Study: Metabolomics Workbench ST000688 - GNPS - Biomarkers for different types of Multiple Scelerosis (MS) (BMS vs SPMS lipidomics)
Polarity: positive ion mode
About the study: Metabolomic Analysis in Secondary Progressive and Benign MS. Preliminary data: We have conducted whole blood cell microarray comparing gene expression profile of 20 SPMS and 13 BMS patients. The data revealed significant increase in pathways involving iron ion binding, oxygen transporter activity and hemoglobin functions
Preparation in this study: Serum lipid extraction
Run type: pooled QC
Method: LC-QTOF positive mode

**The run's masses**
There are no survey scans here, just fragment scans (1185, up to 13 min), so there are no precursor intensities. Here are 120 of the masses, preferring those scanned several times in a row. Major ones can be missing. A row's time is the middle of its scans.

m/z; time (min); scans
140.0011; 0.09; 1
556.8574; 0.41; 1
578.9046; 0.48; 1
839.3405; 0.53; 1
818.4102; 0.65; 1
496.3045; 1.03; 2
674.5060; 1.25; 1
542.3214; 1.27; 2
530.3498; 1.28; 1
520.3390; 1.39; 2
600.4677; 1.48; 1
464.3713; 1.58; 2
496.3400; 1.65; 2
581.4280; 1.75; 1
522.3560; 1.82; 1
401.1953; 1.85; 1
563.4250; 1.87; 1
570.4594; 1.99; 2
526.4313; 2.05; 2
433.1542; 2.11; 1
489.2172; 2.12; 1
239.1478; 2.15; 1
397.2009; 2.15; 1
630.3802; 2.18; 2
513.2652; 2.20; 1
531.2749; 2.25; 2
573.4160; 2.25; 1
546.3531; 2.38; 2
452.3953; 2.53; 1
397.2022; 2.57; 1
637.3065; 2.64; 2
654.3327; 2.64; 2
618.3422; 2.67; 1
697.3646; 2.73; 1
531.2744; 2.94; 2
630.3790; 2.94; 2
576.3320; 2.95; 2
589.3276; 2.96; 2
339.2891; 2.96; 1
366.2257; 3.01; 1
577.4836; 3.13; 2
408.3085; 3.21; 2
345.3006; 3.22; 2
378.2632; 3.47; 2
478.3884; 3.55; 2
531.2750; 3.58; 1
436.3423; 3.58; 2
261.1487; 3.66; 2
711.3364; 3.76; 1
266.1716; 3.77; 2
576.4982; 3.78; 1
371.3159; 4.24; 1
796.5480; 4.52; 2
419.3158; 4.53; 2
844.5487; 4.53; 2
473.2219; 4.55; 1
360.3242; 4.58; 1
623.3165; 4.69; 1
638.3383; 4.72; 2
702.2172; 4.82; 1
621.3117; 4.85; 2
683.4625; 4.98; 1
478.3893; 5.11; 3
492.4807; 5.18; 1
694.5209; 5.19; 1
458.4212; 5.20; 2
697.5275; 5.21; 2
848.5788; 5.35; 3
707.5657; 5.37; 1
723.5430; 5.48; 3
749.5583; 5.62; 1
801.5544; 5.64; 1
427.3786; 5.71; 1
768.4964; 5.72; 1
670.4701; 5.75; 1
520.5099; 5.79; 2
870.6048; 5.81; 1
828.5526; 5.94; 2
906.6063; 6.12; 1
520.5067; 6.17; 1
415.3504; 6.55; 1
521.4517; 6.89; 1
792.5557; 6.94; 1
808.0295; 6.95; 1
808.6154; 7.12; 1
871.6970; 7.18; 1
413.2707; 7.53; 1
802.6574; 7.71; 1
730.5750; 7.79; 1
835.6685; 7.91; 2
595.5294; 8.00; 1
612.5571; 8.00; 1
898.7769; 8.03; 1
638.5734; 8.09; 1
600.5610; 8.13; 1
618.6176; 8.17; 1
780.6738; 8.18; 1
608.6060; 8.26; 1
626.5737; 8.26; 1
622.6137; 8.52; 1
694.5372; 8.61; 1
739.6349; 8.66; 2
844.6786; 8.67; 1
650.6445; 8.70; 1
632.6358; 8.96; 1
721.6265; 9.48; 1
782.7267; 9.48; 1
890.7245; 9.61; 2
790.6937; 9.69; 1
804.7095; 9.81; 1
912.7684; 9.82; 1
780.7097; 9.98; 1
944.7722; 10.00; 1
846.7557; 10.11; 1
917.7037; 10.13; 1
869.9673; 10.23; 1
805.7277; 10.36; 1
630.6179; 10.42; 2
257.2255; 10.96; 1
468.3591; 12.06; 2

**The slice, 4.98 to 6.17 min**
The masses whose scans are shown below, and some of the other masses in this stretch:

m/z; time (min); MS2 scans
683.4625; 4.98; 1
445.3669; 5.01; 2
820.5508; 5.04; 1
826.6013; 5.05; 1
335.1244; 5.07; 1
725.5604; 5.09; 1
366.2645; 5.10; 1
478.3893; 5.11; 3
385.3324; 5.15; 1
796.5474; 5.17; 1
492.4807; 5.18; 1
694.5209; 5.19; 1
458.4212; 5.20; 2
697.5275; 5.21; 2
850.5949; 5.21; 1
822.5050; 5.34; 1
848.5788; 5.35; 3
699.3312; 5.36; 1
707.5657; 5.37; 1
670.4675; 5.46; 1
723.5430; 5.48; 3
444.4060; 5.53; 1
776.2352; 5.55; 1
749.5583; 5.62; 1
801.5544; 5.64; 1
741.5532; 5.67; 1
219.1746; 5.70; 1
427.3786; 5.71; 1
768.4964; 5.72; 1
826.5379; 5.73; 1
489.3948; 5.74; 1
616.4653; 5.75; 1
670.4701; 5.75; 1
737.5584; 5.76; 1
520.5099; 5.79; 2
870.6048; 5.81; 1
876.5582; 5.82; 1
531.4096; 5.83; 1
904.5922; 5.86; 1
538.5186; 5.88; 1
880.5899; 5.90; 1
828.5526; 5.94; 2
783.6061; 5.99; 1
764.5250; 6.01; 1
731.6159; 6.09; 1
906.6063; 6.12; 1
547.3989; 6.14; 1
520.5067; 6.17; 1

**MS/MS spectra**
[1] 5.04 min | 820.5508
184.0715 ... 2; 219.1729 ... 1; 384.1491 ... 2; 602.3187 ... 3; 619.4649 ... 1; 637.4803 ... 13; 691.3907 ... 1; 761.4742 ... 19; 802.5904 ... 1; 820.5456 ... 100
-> Likely formula C44H80NO9P ([M+Na]+, ion C44H80NNaO9P+). Likely class: Glycerophospholipids.
Peaks: m/z 761.4742 C41H71NaO9P+ (loss of C3H9N); m/z 820.5456 C44H80NNaO9P+ precursor

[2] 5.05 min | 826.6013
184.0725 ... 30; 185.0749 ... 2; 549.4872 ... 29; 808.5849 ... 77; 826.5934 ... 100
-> Likely formula C46H84NO9P ([M+H]+, ion C46H85NO9P+).
Peaks: m/z 184.0725 C5H15NO4P+; m/z 549.4872 C35H65O4+; m/z 808.5849 C46H83NO8P+ (loss of H2O); m/z 826.5934 C46H85NO9P+ precursor

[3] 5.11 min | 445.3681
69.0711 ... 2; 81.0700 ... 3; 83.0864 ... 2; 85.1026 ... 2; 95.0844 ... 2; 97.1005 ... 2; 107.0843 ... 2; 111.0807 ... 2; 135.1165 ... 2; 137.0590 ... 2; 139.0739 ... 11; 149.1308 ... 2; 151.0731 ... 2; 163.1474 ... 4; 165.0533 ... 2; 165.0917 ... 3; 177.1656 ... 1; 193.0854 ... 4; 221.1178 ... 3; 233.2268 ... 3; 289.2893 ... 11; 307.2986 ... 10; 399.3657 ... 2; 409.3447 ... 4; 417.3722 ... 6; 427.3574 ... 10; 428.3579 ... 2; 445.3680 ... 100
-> Ion formula C29H49O3+; adduct and structure open.
Peaks: m/z 81.0700 C6H9+; m/z 83.0864 C6H11+; m/z 97.1005 C7H13+; m/z 111.0807 C7H11O+; m/z 135.1165 C10H15+; m/z 137.0590 C8H9O2+; m/z 163.1474 C12H19+; m/z 165.0917 C10H13O2+; m/z 193.0854 C11H13O3+; m/z 221.1178 C13H17O3+; m/z 233.2268 C17H29+; m/z 289.2893 C21H37+ (loss of C8H12O3); m/z 307.2986 C21H39O+ (loss of C8H10O2); m/z 409.3447 C29H45O+ (loss of 2 H2O); m/z 417.3722 C28H49O2+ (loss of CO); m/z 427.3574 C29H47O2+ (loss of H2O); m/z 445.3680 C29H49O3+ precursor
Candidates for C29H48O3 [M+H]+, with the chance of each: CC(=CCC1=C(C)C(=O)C2(C)OC2(C)C1=O)CCCC(C)CCCC(C)CCCC(C)C: 0.06; Cc1c(C)c2c(c(C=O)c1O)CCC(C)(CCCC(C)CCCC(C)CCCC(C)C)O2: 0.04; something else: 0.90

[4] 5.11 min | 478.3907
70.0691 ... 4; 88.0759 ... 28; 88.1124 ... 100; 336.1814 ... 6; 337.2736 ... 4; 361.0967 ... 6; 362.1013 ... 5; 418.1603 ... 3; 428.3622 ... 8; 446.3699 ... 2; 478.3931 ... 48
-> Tentative composition C29H52NO4+. This scan alone may not settle the call.
Peaks: m/z 88.0759 C4H10NO+; m/z 88.1124 C5H14N+; m/z 337.2736 C21H37O3+ (loss of C8H15NO); m/z 478.3931 C29H52NO4+ precursor

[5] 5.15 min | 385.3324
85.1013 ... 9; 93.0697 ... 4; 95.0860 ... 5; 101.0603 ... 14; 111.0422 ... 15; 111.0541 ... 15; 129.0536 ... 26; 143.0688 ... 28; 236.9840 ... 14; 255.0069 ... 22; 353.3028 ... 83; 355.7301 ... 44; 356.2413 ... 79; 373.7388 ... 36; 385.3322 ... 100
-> Tentative composition C23H45O4+. This scan alone may not settle the call.

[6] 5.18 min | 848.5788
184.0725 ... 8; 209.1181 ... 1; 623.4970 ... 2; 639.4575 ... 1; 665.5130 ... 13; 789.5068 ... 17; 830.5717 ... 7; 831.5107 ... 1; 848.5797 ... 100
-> Probably PC 38:4;O, C46H84NO9P, as [M+Na]+.
Peaks: m/z 789.5068 C43H75NaO9P+ (loss of C3H9N); m/z 848.5797 C46H84NNaO9P+ precursor

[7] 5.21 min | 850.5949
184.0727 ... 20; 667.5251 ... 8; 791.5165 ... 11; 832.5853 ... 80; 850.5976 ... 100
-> Probably PC 40:6;O, C48H84NO9P, as [M+H]+.
Peaks: m/z 184.0727 C5H15NO4P+; m/z 667.5251 C36H76O8P+ (loss of C12H9NO); m/z 832.5853 C48H83NO8P+ (loss of H2O); m/z 850.5976 C48H85NO9P+ precursor

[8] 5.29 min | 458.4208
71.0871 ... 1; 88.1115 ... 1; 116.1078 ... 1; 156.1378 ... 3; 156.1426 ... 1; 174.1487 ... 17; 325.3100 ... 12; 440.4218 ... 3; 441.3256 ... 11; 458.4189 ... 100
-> Tentative composition C27H56NO4+.
Peaks: m/z 88.1115 C5H14N+; m/z 156.1378 C9H18NO+; m/z 174.1487 C9H20NO2+; m/z 325.3100 C21H41O2+ (loss of C6H15NO2); m/z 458.4189 C27H56NO4+ precursor

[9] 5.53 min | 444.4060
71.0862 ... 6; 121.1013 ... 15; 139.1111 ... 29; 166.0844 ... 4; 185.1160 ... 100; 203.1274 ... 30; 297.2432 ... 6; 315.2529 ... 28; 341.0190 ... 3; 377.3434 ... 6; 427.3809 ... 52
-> Ion formula C26H54NO4+; adduct and structure open. This ion alone may not settle the call.

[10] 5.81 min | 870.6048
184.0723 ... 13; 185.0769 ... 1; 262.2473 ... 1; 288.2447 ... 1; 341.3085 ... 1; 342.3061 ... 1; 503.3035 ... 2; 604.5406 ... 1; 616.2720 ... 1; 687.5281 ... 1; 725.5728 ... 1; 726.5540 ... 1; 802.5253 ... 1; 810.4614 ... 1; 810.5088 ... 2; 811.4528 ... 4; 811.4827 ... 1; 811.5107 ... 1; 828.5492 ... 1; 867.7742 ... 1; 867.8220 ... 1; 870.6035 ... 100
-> Precursor ion composition C51H85NO8P+; no structure assigned.
Peaks: m/z 503.3035 C32H41NO4+•; m/z 604.5406 C35H75NO4P+; m/z 828.5492 C48H79NO8P+ (loss of C3H6); m/z 870.6035 C51H85NO8P+ precursor

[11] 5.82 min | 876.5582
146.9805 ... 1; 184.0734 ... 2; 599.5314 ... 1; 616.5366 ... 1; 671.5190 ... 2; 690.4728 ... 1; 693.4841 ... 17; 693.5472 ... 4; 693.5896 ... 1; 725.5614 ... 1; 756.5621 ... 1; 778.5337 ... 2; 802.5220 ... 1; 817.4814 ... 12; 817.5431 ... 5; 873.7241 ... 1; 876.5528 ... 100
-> Likely formula C50H80NO8P ([M+Na]+, ion C50H80NNaO8P+). Likely class: Glycerophospholipids.
Peaks: m/z 817.4814 C47H71NaO8P+ (loss of C3H9N); m/z 876.5528 C50H80NNaO8P+ precursor

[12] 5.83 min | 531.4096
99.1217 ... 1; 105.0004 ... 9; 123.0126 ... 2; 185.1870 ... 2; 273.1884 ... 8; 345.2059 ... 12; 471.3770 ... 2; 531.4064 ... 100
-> Tentative composition C30H59O5S+.

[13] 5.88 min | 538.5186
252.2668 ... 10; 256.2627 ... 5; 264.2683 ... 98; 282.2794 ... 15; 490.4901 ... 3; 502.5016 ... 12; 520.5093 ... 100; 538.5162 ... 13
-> Cer 18:1;O2/16:0, C34H67NO3, [M+H]+; ceramide by its class-specific fragments.
Peaks: m/z 256.2627 C16H34NO+; m/z 264.2683 C18H34N+; m/z 282.2794 C18H36NO+; m/z 520.5093 C34H66NO2+ (loss of H2O); m/z 538.5162 C34H68NO3+ precursor

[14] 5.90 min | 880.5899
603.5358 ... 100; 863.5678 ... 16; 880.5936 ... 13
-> Likely formula C45H83O13P ([M+NH4]+, ion C45H87NO13P+). Likely class: Glycerophospholipids.
Peaks: m/z 603.5358 C39H71O4+; m/z 863.5678 C45H84O13P+ (loss of NH3); m/z 880.5936 C45H87NO13P+ precursor

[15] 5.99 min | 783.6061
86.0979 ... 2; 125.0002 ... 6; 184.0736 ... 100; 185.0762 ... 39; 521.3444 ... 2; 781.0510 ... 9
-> Tentative composition C45H85NO7P+. The selected precursor is its M+1 isotope peak.

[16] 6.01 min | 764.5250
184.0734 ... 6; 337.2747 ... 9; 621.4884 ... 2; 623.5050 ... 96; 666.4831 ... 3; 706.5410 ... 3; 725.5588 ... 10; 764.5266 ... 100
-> Ion formula C43H75NO8P+; adduct and structure open. Likely class: Glycerophospholipids.
Peaks: m/z 184.0734 C5H15NO4P+; m/z 337.2747 C21H37O3+; m/z 623.5050 C41H67O4+ (loss of C2H8NO4P); m/z 764.5266 C43H75NO8P+ precursor

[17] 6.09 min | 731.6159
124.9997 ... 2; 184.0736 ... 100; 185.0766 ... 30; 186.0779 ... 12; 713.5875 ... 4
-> Tentative formulas, best first: C41H83N2O8+ 0.21.

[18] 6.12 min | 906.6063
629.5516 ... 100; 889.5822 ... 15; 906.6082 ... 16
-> Likely formula C47H85O13P ([M+NH4]+, ion C47H89NO13P+).
Peaks: m/z 629.5516 C41H73O4+; m/z 889.5822 C47H86O13P+ (loss of NH3); m/z 906.6082 C47H89NO13P+ precursor

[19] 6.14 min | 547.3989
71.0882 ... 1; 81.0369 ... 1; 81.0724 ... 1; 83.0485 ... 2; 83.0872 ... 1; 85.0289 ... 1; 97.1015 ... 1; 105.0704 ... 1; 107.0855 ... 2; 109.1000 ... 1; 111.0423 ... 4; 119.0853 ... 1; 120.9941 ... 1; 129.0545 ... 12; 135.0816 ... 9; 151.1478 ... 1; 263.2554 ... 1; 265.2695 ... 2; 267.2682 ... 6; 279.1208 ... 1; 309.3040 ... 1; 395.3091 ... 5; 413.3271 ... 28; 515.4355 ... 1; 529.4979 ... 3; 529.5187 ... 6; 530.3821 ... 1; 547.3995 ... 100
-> Small ions: 119.0853 C9H11+, 107.0855 C8H11+.

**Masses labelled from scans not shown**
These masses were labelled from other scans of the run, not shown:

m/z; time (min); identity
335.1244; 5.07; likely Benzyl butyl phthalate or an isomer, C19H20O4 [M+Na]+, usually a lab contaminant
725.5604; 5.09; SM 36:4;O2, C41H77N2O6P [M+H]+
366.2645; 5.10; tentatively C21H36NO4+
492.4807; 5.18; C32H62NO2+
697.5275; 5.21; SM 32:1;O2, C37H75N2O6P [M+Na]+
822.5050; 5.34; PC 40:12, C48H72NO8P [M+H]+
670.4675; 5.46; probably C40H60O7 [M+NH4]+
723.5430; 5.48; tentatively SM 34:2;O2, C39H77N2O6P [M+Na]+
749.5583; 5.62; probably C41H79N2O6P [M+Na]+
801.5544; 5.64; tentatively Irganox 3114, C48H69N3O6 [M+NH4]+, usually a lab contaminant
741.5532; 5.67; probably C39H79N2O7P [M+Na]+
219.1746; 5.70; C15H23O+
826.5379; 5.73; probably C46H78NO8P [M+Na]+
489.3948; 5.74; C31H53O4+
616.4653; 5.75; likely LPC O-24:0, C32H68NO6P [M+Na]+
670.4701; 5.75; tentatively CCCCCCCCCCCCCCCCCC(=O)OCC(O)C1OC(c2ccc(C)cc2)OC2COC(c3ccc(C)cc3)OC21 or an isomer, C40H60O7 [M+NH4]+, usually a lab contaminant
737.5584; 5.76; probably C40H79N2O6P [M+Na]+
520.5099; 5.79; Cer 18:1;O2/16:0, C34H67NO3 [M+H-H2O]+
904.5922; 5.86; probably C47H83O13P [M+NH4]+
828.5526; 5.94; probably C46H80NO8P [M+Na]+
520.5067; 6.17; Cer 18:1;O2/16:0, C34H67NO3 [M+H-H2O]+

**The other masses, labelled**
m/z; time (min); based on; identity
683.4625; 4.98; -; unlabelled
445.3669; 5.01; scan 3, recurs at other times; C29H49O3+ (perhaps background, or a peak's tail)
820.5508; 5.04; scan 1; probably C44H80NO9P [M+Na]+
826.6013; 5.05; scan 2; probably C46H84NO9P [M+H]+
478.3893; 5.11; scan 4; tentatively C29H52NO4+
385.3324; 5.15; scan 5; tentatively C23H45O4+
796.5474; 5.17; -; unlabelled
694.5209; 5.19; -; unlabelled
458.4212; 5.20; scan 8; tentatively C27H56NO4+
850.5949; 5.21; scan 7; likely PC 40:6;O, C48H84NO9P [M+H]+
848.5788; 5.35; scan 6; likely PC 38:4;O, C46H84NO9P [M+Na]+
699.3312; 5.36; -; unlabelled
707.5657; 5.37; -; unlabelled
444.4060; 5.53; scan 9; probably C26H54NO4+
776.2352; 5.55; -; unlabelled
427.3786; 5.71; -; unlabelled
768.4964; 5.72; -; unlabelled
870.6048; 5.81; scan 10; C51H85NO8P+
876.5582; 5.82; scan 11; probably C50H80NO8P [M+Na]+
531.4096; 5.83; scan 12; tentatively C30H59O5S+
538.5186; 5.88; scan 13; Cer 18:1;O2/16:0, C34H67NO3 [M+H]+
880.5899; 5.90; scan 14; probably C45H83O13P [M+NH4]+
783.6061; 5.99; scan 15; perhaps an isotope peak of C45H85NO7P+
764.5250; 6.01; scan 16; C43H75NO8P+
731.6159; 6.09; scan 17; unlabelled
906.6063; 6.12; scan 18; probably C47H85O13P [M+NH4]+
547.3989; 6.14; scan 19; unlabelled